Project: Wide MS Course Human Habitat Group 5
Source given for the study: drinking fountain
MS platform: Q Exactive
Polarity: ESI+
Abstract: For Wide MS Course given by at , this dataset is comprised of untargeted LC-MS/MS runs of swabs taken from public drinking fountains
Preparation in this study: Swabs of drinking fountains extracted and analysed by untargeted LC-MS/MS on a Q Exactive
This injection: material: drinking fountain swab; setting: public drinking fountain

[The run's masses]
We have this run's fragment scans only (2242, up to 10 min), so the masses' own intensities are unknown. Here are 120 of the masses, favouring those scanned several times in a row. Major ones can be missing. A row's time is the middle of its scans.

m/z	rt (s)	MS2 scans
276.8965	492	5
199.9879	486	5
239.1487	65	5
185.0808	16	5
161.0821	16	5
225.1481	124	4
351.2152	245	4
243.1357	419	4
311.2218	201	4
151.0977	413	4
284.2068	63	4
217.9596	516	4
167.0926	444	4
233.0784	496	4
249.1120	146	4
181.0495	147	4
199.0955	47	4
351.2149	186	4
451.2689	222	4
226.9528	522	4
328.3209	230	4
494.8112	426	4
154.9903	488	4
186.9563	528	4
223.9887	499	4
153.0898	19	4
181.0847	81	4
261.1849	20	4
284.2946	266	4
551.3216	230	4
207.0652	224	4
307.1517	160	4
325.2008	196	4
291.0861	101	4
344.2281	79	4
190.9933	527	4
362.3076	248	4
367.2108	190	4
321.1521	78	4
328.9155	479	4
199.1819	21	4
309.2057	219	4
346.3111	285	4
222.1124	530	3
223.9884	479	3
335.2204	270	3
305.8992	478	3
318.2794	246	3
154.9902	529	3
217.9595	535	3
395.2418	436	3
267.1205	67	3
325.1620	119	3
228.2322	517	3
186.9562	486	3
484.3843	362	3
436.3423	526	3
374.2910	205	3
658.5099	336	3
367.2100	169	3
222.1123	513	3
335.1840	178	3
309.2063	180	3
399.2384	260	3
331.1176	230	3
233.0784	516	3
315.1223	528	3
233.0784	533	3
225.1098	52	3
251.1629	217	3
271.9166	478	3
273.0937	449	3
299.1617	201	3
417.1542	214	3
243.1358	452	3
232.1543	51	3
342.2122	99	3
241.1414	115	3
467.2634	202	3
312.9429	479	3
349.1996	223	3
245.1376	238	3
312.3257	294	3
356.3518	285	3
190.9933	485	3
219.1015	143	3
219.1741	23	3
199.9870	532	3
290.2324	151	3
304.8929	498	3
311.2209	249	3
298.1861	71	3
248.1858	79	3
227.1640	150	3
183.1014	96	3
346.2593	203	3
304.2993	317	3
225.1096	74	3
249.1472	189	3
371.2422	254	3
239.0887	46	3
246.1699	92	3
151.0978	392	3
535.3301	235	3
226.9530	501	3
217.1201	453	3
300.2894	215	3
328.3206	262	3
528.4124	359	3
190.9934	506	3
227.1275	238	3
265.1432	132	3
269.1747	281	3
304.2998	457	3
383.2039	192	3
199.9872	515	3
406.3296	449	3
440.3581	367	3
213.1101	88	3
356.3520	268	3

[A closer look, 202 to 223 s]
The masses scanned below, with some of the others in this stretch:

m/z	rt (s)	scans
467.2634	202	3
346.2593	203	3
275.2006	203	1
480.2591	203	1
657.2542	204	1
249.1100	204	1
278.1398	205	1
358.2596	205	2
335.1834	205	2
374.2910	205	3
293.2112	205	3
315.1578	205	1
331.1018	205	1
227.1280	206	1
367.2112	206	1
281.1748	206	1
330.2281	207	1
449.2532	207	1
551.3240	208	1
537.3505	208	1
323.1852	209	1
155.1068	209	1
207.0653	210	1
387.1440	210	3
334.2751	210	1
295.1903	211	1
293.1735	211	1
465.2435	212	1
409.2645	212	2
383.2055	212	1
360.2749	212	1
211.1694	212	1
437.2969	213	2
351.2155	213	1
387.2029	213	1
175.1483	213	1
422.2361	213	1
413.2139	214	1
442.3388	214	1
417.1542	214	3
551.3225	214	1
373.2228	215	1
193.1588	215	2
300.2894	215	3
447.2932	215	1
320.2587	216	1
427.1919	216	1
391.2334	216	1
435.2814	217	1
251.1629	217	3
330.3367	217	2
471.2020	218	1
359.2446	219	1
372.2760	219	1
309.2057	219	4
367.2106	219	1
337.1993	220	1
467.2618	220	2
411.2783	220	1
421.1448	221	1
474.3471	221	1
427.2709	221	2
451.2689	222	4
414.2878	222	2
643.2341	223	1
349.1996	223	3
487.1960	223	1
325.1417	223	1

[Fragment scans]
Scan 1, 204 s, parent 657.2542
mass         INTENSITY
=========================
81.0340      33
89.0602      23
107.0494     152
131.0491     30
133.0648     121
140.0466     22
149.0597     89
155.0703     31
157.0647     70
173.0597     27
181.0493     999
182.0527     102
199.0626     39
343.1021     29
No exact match. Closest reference: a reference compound, O=C(CCc1ccc(O)cc1)CC(CCc1ccc(O)cc1)OC1OC(COC(=O)C=Cc2ccc(O)cc2)C(O)C(O)C1O ([M+H]+ 623.2487), shifted by +34.0055 (+H2O2). So [M+H]+ of C34H40O13. Suggests two hydroxyls across a double bond. The scaffold is a hypothesis.
Fragment ions:
  81.0340 C5H5O+
  107.0494 C7H7O+
  131.0491 C9H7O+
  133.0648 C9H9O+
  149.0597 C9H9O2+
  157.0647 C11H9O+
  173.0597 C11H9O2+
  181.0493 C9H9O4+

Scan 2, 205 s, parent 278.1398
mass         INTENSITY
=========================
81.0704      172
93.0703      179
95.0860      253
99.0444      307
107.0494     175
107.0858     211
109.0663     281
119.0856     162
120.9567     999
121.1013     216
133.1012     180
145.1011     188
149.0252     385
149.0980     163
Neutral losses: C5H7NO3 to 149.0980. Fragments with one fitting formula: 145.1011 C11H13+, 133.1012 C10H13+, 121.1013 C9H13+, 119.0856 C9H11+, 107.0858 C8H11+, 107.0494 C7H7O+, 99.0444 C5H7O2+, 95.0860 C7H11+, 93.0703 C7H9+, 81.0704 C6H9+.

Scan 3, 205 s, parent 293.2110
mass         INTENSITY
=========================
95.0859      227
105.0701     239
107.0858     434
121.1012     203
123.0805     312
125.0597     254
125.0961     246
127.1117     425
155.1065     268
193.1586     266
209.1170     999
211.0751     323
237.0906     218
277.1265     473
Ion formula C18H29O3+; adduct and structure open. Estimated probability 0.99.
Fragment ions:
  95.0859 C7H11+ (C11H18O3 lost)
  105.0701 C8H9+ (C10H20O3 lost)
  107.0858 C8H11+ (C10H18O3 lost)
  121.1012 C9H13+ (C9H16O3 lost)
  123.0805 C8H11O+ (C10H18O2 lost)
  125.0597 C7H9O2+ (C11H20O lost)
  125.0961 C8H13O+ (C10H16O2 lost)
  127.1117 C8H15O+ (C10H14O2 lost)
  155.1065 C9H15O2+ (C9H14O lost)
  193.1586 C13H21O+ (C5H8O2 lost)
  209.1170 C12H17O3+ (C6H12 lost)

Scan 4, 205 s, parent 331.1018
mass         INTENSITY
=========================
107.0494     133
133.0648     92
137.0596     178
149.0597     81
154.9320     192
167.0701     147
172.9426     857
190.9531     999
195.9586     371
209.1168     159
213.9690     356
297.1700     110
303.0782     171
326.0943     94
Fragments with one fitting formula: 107.0494 C7H7O+.

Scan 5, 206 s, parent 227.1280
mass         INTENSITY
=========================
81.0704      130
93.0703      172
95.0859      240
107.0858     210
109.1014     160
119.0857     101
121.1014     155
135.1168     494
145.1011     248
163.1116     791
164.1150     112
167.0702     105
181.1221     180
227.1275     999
Ion formula C12H19O4+; adduct and structure open. Estimated probability 1.00.
Fragment ions:
  81.0704 C6H9+ (C6H10O4 lost)
  93.0703 C7H9+ (C5H10O4 lost)
  95.0859 C7H11+ (C5H8O4 lost)
  107.0858 C8H11+ (C4H8O4 lost)
  109.1014 C8H13+ (C4H6O4 lost)
  119.0857 C9H11+ (C3H8O4 lost)
  121.1014 C9H13+ (C3H6O4 lost)
  135.1168 C10H15+ (C2H4O4 lost)
  145.1011 C11H13+
  163.1116 C11H15O+ (CH2O2 + H2O lost)
  167.0702 C9H11O3+ (C3H8O lost)
  181.1221 C11H17O2+ (CH2O2 lost)
  227.1275 precursor

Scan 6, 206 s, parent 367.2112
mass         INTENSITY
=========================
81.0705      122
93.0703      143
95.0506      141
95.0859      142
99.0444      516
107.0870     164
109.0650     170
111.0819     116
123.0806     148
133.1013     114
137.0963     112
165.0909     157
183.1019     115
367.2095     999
C20H31O6+; most likely C20H30O6 as [M+H]+. No structure assigned. This scan alone may not settle the call. Estimated probability 0.77.
Fragment ions:
  81.0705 C6H9+
  93.0703 C7H9+
  95.0859 C7H11+
  99.0444 C5H7O2+
  109.0650 C7H9O+
  123.0806 C8H11O+
  133.1013 C10H13+
  137.0963 C9H13O+
  165.0909 C10H13O2+
  183.1019 C10H15O3+ (C10H16O3 lost)
  367.2095 precursor

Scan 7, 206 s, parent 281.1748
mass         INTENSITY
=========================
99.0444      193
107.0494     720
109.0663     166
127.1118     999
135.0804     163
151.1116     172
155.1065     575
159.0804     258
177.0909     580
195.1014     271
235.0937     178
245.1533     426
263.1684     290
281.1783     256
Ion formula C16H25O4+; adduct and structure open. Estimated probability 0.99.
Fragment ions:
  99.0444 C5H7O2+ (C11H18O2 lost)
  107.0494 C7H7O+ (C9H18O3 lost)
  127.1118 C8H15O+ (C8H10O3 lost)
  135.0804 C9H11O+ (C7H14O3 lost)
  151.1116 C10H15O+ (C6H10O3 lost)
  155.1065 C9H15O2+ (C7H10O2 lost)
  177.0909 C11H13O2+ (C5H12O2 lost)
  195.1014 C11H15O3+ (C5H10O lost)
  245.1533 C16H21O2+ (2 H2O lost)

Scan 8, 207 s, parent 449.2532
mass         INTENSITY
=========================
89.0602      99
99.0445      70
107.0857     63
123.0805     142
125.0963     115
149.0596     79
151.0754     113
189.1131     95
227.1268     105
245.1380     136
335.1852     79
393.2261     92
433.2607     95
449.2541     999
Tentative composition C20H42NaO7S+. This spectrum alone may not be enough to confirm it. Estimated probability 0.56.
Fragment ions:
  89.0602 C4H9O2+
  99.0445 C5H7O2+
  107.0857 C8H11+
  123.0805 C8H11O+
  125.0963 C8H13O+
  149.0596 C9H9O2+
  151.0754 C9H11O2+
  189.1131 C9H17O4+
  227.1268 C12H19O4+
  245.1380 C12H21O5+
  449.2541 precursor

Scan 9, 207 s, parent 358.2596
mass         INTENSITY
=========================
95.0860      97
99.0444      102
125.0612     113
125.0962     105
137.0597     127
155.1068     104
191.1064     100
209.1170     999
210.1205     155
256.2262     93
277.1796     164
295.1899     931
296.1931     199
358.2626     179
Tentative composition C19H36NO5+. This scan alone may not settle the call. Estimated probability 0.64.
Fragment ions:
  95.0860 C7H11+
  99.0444 C5H7O2+
  125.0962 C8H13O+
  137.0597 C8H9O2+
  155.1068 C9H15O2+
  191.1064 C12H15O2+
  256.2262 C15H30NO2+ (C4H6O3 lost)
  277.1796 C17H25O3+
  295.1899 C17H27O4+
  358.2626 precursor

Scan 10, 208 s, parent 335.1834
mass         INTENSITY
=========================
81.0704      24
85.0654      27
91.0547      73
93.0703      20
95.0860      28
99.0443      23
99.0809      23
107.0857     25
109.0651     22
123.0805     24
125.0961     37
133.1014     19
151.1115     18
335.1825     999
Tentative composition C17H28NaO5+. Another ion of the same compound would help confirm this. Estimated probability 0.68.
Fragment ions:
  81.0704 C6H9+
  85.0654 C5H9O+
  91.0547 C7H7+
  93.0703 C7H9+
  95.0860 C7H11+
  99.0443 C5H7O2+
  99.0809 C6H11O+
  107.0857 C8H11+
  109.0651 C7H9O+
  123.0805 C8H11O+
  125.0961 C8H13O+
  133.1014 C10H13+
  151.1115 C10H15O+ (C7H13NaO4 lost)
  335.1825 precursor

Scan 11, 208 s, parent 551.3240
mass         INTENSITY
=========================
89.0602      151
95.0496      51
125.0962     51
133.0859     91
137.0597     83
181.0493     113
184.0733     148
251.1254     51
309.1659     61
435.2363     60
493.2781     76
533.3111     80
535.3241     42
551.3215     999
Fragments with one fitting formula: 133.0859 C6H13O3+, 125.0962 C8H13O+, 95.0496 C6H7O+, 89.0602 C4H9O2+. Possible markers: 133.0859 (polyethylene glycol unit), 89.0602 (polyethylene glycol unit).

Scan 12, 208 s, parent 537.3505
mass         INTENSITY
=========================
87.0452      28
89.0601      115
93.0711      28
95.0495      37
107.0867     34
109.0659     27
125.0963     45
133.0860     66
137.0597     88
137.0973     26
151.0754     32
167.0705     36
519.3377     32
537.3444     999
Fragments with one fitting formula: 133.0860 C6H13O3+, 125.0963 C8H13O+, 95.0495 C6H7O+, 89.0601 C4H9O2+. Possible markers: 133.0860 (polyethylene glycol unit), 89.0601 (polyethylene glycol unit).

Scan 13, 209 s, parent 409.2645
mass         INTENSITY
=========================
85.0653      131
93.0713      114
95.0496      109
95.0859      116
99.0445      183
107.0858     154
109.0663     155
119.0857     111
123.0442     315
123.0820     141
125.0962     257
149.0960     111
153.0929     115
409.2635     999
Fragments with one fitting formula: 149.0960 C10H13O+, 125.0962 C8H13O+, 123.0442 C7H7O2+, 119.0857 C9H11+, 107.0858 C8H11+, 99.0445 C5H7O2+, 95.0859 C7H11+, 95.0496 C6H7O+, 85.0653 C5H9O+.

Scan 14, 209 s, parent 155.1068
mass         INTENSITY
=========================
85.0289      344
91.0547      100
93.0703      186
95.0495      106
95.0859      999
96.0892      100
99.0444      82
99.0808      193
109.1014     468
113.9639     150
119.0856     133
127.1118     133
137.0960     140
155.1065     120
Ion formula C9H15O2+; adduct and structure open. Estimated probability 1.00.
Fragment ions:
  85.0289 C4H5O2+ (C5H10 lost)
  91.0547 C7H7+
  93.0703 C7H9+ (C2H6O2 lost)
  95.0495 C6H7O+ (C3H8O lost)
  95.0859 C7H11+ (C2H4O2 lost)
  99.0444 C5H7O2+ (C4H8 lost)
  99.0808 C6H11O+ (C3H4O lost)
  109.1014 C8H13+ (CH2O2 lost)
  119.0856 C9H11+ (2 H2O lost)
  127.1118 C8H15O+ (CO lost)
  137.0960 C9H13O+ (H2O lost)
  155.1065 precursor

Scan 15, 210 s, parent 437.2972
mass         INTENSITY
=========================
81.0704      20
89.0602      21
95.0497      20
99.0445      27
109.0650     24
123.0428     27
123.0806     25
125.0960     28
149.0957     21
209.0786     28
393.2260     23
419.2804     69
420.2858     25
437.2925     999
Fragments with one fitting formula: 125.0960 C8H13O+, 123.0806 C8H11O+, 109.0650 C7H9O+, 99.0445 C5H7O2+, 95.0497 C6H7O+, 89.0602 C4H9O2+, 81.0704 C6H9+. Possible markers: 89.0602 (polyethylene glycol unit).

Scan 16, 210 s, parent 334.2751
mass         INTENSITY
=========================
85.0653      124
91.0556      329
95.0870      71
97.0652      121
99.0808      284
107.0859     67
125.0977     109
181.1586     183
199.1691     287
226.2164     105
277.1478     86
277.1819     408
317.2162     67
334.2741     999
Tentative composition C21H36NO2+. Estimated probability 0.80.
Fragment ions:
  85.0653 C5H9O+
  97.0652 C6H9O+
  99.0808 C6H11O+
  107.0859 C8H11+
  181.1586 C12H21O+ (C9H15NO lost)
  199.1691 C12H23O2+ (C9H13N lost)
  226.2164 C14H28NO+ (C7H8O lost)
  334.2741 precursor

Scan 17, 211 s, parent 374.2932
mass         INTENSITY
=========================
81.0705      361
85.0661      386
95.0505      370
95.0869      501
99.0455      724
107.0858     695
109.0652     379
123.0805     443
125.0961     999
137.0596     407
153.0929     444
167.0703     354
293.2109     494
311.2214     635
Fragments with one fitting formula: 125.0961 C8H13O+, 123.0805 C8H11O+, 109.0652 C7H9O+, 107.0858 C8H11+, 81.0705 C6H9+.

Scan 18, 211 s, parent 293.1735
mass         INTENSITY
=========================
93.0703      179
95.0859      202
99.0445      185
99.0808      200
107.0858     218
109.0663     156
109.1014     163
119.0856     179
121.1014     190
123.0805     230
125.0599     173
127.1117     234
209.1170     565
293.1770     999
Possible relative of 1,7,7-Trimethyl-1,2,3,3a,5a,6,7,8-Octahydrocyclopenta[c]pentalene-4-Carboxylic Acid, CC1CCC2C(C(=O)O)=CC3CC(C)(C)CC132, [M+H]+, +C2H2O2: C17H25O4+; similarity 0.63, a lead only. Tentative formulas, best first: C17H25O4+, score 0.39. Fragments with one fitting formula: 127.1117 C8H15O+, 125.0599 C7H9O2+, 123.0805 C8H11O+, 121.1014 C9H13+, 119.0856 C9H11+, 109.1014 C8H13+, 107.0858 C8H11+, 99.0808 C6H11O+, 99.0445 C5H7O2+, 95.0859 C7H11+, 93.0703 C7H9+.

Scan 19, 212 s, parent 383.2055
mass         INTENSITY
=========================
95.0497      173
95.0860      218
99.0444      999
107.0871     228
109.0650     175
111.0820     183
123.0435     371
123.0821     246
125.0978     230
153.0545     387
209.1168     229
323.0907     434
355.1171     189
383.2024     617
Fragments with one fitting formula: 153.0545 C8H9O3+, 109.0650 C7H9O+, 99.0444 C5H7O2+, 95.0860 C7H11+, 95.0497 C6H7O+.

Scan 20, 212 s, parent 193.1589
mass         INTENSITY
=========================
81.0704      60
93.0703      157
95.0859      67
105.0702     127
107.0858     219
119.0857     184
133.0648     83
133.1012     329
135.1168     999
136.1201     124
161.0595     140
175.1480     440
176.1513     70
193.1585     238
C13H21O+; most likely C13H20O as [M+H]+. No structure assigned. Estimated probability 0.80.
Ranked candidates for C13H20O [M+H]+:
  Ionone, CC(=O)C=CC1C(C)=CCCC1(C)C: 7%
  1-(3-methyl-6-prop-1-en-2-ylcyclohex-2-en-1-yl)propan-2-one, C=C(C)C1CCC(C)=CC1CC(C)=O: 5%
  pseudoionone, CC(=O)C=CC=C(C)CCC=C(C)C: 4%
  not listed: 84%
Fragment ions:
  81.0704 C6H9+ (C7H12O lost)
  93.0703 C7H9+ (C6H12O lost)
  95.0859 C7H11+ (C6H10O lost)
  105.0702 C8H9+ (C5H12O lost)
  107.0858 C8H11+ (C5H10O lost)
  119.0857 C9H11+ (C4H10O lost)
  133.1012 C10H13+ (C3H8O lost)
  135.1168 C10H15+ (C3H6O lost)
  175.1480 C13H19+ (H2O lost)
  193.1585 precursor

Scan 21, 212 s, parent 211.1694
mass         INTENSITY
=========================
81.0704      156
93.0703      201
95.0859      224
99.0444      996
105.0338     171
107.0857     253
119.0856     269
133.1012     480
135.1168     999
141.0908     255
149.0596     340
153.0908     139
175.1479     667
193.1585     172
C13H23O2+; most likely C13H22O2 as [M+H]+. No structure assigned. Estimated probability 0.96.
Fragment ions:
  81.0704 C6H9+ (C7H14O2 lost)
  93.0703 C7H9+ (C6H14O2 lost)
  95.0859 C7H11+ (C6H12O2 lost)
  99.0444 C5H7O2+ (C8H16 lost)
  107.0857 C8H11+ (C5H12O2 lost)
  133.1012 C10H13+
  135.1168 C10H15+ (C3H8O2 lost)
  141.0908 C8H13O2+ (C5H10 lost)
  153.0908 C9H13O2+ (C4H10 lost)
  175.1479 C13H19+ (2 H2O lost)
  193.1585 C13H21O+ (H2O lost)

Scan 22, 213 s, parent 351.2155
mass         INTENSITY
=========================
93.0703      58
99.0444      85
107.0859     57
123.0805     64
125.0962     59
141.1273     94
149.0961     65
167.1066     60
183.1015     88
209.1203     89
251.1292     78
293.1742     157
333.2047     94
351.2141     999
Tentative formulas, best first: C20H31O5+, score 0.87. If C20H31O5+: fragments: 333.2047 C20H29O4+, 293.1742 C17H25O4+, 183.1015 C10H15O3+, 167.1066 C10H15O2+, 149.0961 C10H13O+, 141.1273 C9H17O+, 125.0962 C8H13O+, 123.0805 C8H11O+, 107.0859 C8H11+, 99.0444 C5H7O2+, 93.0703 C7H9+. Neutral losses: H2O to 333.2047.

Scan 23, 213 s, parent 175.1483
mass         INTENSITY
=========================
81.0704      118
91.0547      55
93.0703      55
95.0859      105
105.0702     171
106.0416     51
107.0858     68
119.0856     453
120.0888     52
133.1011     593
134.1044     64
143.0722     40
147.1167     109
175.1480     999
Comes out with scan 20, and together they fit one molecule, C13H20O, as [M+H]+ there and [M+H-H2O]+ here. The ion is then C13H19+.
Ranked candidates for C13H20O [M+H-H2O]+:
  2,5,5-trimethyl-1,3,6,7-tetrahydronaphthalen-2-ol, CC1(O)CC=C2C(=CCCC2(C)C)C1: 12%
  CC1=CC2=CC(O)CC(C)(C)C2CC1 (in silico): 3%
  not listed: 85%
Fragment ions:
  81.0704 C6H9+ (C7H10 lost)
  91.0547 C7H7+ (C6H12 lost)
  93.0703 C7H9+ (C6H10 lost)
  95.0859 C7H11+ (C6H8 lost)
  105.0702 C8H9+ (C5H10 lost)
  107.0858 C8H11+ (C5H8 lost)
  119.0856 C9H11+ (C4H8 lost)
  133.1011 C10H13+ (C3H6 lost)
  147.1167 C11H15+ (C2H4 lost)
  175.1480 precursor

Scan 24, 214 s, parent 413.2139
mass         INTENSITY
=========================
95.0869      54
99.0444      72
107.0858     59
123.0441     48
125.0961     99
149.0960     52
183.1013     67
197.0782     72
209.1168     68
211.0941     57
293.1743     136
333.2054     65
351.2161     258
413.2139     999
C19H34NaO8+; most likely C19H34O8 as [M+Na]+. No structure assigned. Another ion of the same compound would help confirm this. Estimated probability 0.82.
Fragment ions:
  99.0444 C5H7O2+
  107.0858 C8H11+
  123.0441 C7H7O2+
  125.0961 C8H13O+
  149.0960 C10H13O+
  183.1013 C10H15O3+
  197.0782 C8H14NaO4+
  209.1168 C12H17O3+
  211.0941 C9H16NaO4+
  293.1743 C17H25O4+
  413.2139 precursor

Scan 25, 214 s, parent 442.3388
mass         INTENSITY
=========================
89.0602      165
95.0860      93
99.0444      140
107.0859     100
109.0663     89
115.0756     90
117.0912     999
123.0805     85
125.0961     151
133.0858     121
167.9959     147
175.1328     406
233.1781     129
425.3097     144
[M+NH4]+ of C21H44O8; probably PPG (7), CC(O)COC(C)COC(C)COC(C)COC(C)COC(C)COC(C)CO or a near isomer. Estimated probability 0.79. Likely class: Organooxygen compounds.
Ranked candidates for C21H44O8 [M+NH4]+:
  PPG (7), CC(O)COC(C)COC(C)COC(C)COC(C)COC(C)COC(C)CO: 43%
  OCCCOCCCOCCCOCCCOCCCOCCCOCCCO: 10%
  CC(O)COCC(C)OCC(C)OCC(C)OCC(C)OCC(C)OCC(C)O: 7%
  not listed: 40%
Fragment ions:
  89.0602 C4H9O2+
  95.0860 C7H11+
  99.0444 C5H7O2+
  107.0859 C8H11+
  115.0756 C6H11O2+
  117.0912 C6H13O2+
  123.0805 C8H11O+
  125.0961 C8H13O+
  133.0858 C6H13O3+
  175.1328 C9H19O3+
  233.1781 C15H23NO+•
  425.3097 C21H45O8+ (NH3 lost)

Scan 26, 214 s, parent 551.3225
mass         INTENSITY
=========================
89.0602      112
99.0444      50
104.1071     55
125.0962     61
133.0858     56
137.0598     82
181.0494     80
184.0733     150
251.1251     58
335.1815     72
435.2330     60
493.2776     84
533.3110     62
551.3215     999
Neutral losses: H2O to 533.3110. Fragments with one fitting formula: 133.0858 C6H13O3+, 125.0962 C8H13O+, 104.1071 C5H14NO+, 99.0444 C5H7O2+, 89.0602 C4H9O2+. Possible markers: 133.0858 (polyethylene glycol unit), 104.1071 (choline), 89.0602 (polyethylene glycol unit).

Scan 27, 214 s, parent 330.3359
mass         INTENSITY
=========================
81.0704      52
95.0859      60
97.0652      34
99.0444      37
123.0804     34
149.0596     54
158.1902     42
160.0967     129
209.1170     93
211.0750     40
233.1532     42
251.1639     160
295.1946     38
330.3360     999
Tentative composition C20H44NO2+. This scan alone may not settle the call.

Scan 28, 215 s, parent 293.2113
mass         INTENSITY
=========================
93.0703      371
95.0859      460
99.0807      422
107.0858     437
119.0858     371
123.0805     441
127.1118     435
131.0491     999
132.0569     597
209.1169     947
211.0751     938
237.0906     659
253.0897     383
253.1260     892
C18H29O3+; most likely C18H28O3 as [M+H]+. No structure assigned. Estimated probability 0.71.
Fragment ions:
  93.0703 C7H9+
  95.0859 C7H11+ (C11H18O3 lost)
  99.0807 C6H11O+ (C12H18O2 lost)
  107.0858 C8H11+ (C10H18O3 lost)
  119.0858 C9H11+ (C9H18O3 lost)
  123.0805 C8H11O+ (C10H18O2 lost)
  127.1118 C8H15O+ (C10H14O2 lost)
  131.0491 C9H7O+
  132.0569 C9H8O+•
  209.1169 C12H17O3+ (C6H12 lost)

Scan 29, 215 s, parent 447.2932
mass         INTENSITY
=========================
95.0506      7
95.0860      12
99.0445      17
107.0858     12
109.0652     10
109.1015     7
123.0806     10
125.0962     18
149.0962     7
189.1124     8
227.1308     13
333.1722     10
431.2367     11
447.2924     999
Comes out with scan 25, and the two masses fit one molecule, C21H44O8, as [M+NH4]+ there and [M+Na]+ here. [M+Na]+ of C21H44O8; probably PPG (7), CC(O)COC(C)COC(C)COC(C)COC(C)COC(C)COC(C)CO or a near isomer. Another ion of the same compound would help confirm this. Estimated probability 0.74.
Fragment ions:
  95.0860 C7H11+
  99.0445 C5H7O2+
  107.0858 C8H11+
  109.0652 C7H9O+
  109.1015 C8H13+
  123.0806 C8H11O+
  125.0962 C8H13O+
  149.0962 C10H13O+
  189.1124 C9H17O4+
  447.2924 precursor

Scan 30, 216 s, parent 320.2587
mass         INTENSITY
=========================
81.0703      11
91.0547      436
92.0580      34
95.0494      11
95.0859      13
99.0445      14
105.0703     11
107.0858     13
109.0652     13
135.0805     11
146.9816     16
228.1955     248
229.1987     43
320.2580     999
C20H34NO2+; most likely C20H34NO2 as [M]+. No structure assigned. Estimated probability 0.94.
Ranked candidates for C20H34NO2 [M]+:
  C[N+](C)(CCCCCCCCCCC(=O)O)Cc1ccccc1 (in silico): 21%
  not listed: 79%
Fragment ions:
  91.0547 C7H7+
  228.1955 C13H26NO2+ (C7H8 lost)
  320.2580 precursor

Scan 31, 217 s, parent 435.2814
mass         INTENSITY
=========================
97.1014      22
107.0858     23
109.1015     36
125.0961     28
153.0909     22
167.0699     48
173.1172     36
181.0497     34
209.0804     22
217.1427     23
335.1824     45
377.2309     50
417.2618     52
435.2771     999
Fragments with one fitting formula: 173.1172 C9H17O3+, 125.0961 C8H13O+, 109.1015 C8H13+, 107.0858 C8H11+, 97.1014 C7H13+.

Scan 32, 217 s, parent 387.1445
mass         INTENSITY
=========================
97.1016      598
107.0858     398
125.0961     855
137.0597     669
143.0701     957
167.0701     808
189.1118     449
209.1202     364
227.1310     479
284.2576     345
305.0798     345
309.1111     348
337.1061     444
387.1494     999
Tentative formulas, best first: C21H23O7+, score 0.45; C22H19N4O3+, score 0.13. Fragments with one fitting formula: 143.0701 C7H11O3+, 125.0961 C8H13O+, 107.0858 C8H11+, 97.1016 C7H13+.

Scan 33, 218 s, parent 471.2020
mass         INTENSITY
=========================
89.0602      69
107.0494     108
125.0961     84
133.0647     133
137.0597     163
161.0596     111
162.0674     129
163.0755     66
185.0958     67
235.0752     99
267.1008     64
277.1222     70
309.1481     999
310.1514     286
Tentative composition C26H31O8+. Estimated probability 0.75.
Fragment ions:
  89.0602 C4H9O2+
  107.0494 C7H7O+
  125.0961 C8H13O+
  133.0647 C9H9O+
  137.0597 C8H9O2+
  161.0596 C10H9O2+
  162.0674 C10H10O2+•
  163.0755 C10H11O2+
  185.0958 C13H13O+
  235.0752 C16H11O2+
  267.1008 C17H15O3+
  277.1222 C19H17O2+ (C7H14O6 lost)
  309.1481 C20H21O3+ (C6H10O5 lost)

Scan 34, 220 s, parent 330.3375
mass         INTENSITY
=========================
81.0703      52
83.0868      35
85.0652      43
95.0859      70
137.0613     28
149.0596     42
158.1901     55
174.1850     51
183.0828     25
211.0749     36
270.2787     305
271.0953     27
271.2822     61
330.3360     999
Tentative composition C20H44NO2+. Estimated probability 0.79.
Fragment ions:
  81.0703 C6H9+
  85.0652 C5H9O+
  95.0859 C7H11+
  158.1901 C10H24N+ (C10H20O2 lost)
  174.1850 C10H24NO+ (C10H20O lost)
  270.2787 C17H36NO+ (C3H8O lost)
  330.3360 precursor

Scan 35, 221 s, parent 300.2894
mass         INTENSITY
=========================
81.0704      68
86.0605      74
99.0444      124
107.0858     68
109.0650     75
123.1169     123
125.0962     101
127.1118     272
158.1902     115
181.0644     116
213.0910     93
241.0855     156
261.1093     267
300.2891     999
Tentative composition C18H38NO2+.

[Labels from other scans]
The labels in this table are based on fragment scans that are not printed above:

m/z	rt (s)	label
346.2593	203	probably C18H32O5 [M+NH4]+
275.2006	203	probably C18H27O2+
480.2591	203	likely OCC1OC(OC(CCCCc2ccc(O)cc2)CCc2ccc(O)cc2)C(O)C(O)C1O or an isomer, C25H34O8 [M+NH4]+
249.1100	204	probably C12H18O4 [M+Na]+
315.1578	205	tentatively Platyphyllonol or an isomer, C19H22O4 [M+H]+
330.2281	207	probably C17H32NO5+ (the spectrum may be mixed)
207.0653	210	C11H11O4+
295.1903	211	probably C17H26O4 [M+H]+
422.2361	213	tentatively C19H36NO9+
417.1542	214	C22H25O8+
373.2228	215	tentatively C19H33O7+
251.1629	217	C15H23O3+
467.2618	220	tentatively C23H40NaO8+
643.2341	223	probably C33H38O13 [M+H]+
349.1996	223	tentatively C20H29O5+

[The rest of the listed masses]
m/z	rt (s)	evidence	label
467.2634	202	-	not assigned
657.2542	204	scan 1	probably C34H40O13 [M+H]+
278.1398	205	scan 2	not assigned
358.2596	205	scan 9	tentatively C19H36NO5+
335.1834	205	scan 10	tentatively C17H28NaO5+
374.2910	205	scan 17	not assigned
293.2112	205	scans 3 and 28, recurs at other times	probably C18H28O3 [M+H]+ (perhaps background, or a peak's tail)
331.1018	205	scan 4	not assigned
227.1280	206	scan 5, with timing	probably [M+H]+ of the molecule that gives 249.1100 (C12H18O4)
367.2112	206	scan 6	probably C20H30O6 [M+H]+
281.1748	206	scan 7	C16H25O4+
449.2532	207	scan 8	tentatively C20H42NaO7S+
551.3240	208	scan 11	not assigned
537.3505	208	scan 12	not assigned
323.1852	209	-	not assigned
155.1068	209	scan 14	C9H15O2+
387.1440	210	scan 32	not assigned
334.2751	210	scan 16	tentatively C21H36NO2+
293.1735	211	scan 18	not assigned
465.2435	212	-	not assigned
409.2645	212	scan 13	not assigned
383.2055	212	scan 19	not assigned
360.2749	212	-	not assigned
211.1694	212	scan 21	probably C13H22O2 [M+H]+
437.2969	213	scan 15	not assigned
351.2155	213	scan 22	not assigned
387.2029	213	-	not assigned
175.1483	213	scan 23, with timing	probably [M+H-2H2O]+ of the molecule that gives 211.1694 (C13H22O2)
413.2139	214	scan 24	probably C19H34O8 [M+Na]+
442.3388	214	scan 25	likely PPG (7) or an isomer, C21H44O8 [M+NH4]+, usually a lab contaminant
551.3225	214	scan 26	not assigned
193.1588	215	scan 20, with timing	probably [M+H-H2O]+ of the molecule that gives 211.1694 (C13H22O2)
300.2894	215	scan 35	tentatively C18H38NO2+
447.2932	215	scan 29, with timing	probably [M+Na]+ of the molecule that gives 442.3388 (likely PPG (7) or an isomer), usually a lab contaminant
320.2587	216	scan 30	probably C20H34NO2 [M]+
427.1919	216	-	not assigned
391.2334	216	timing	probably [M+H]+ of the molecule that gives 413.2139 (C19H34O8)
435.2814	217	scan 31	not assigned
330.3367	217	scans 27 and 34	tentatively C20H44NO2+
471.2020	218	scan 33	tentatively C26H31O8+
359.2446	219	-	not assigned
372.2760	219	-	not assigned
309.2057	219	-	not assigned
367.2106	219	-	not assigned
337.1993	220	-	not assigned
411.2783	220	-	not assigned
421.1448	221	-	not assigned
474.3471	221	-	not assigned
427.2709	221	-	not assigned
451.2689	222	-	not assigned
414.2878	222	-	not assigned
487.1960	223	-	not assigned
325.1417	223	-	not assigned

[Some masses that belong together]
- At 204 s, 2 masses probably come from one molecule, C12H18O4: 249.1100 [M+Na]+ and 227.1280 [M+H]+.
- At 212 s, 3 masses probably come from one molecule, C13H22O2: 211.1694 [M+H]+, 193.1588 [M+H-H2O]+ and 175.1483 [M+H-2H2O]+.
- At 214 s, 2 masses probably come from one molecule, C19H34O8: 413.2139 [M+Na]+ and 391.2334 [M+H]+.
- At 214 s, 2 masses probably come from one molecule, likely PPG (7) or an isomer (C21H44O8), usually a lab contaminant: 442.3388 [M+NH4]+ and 447.2932 [M+Na]+.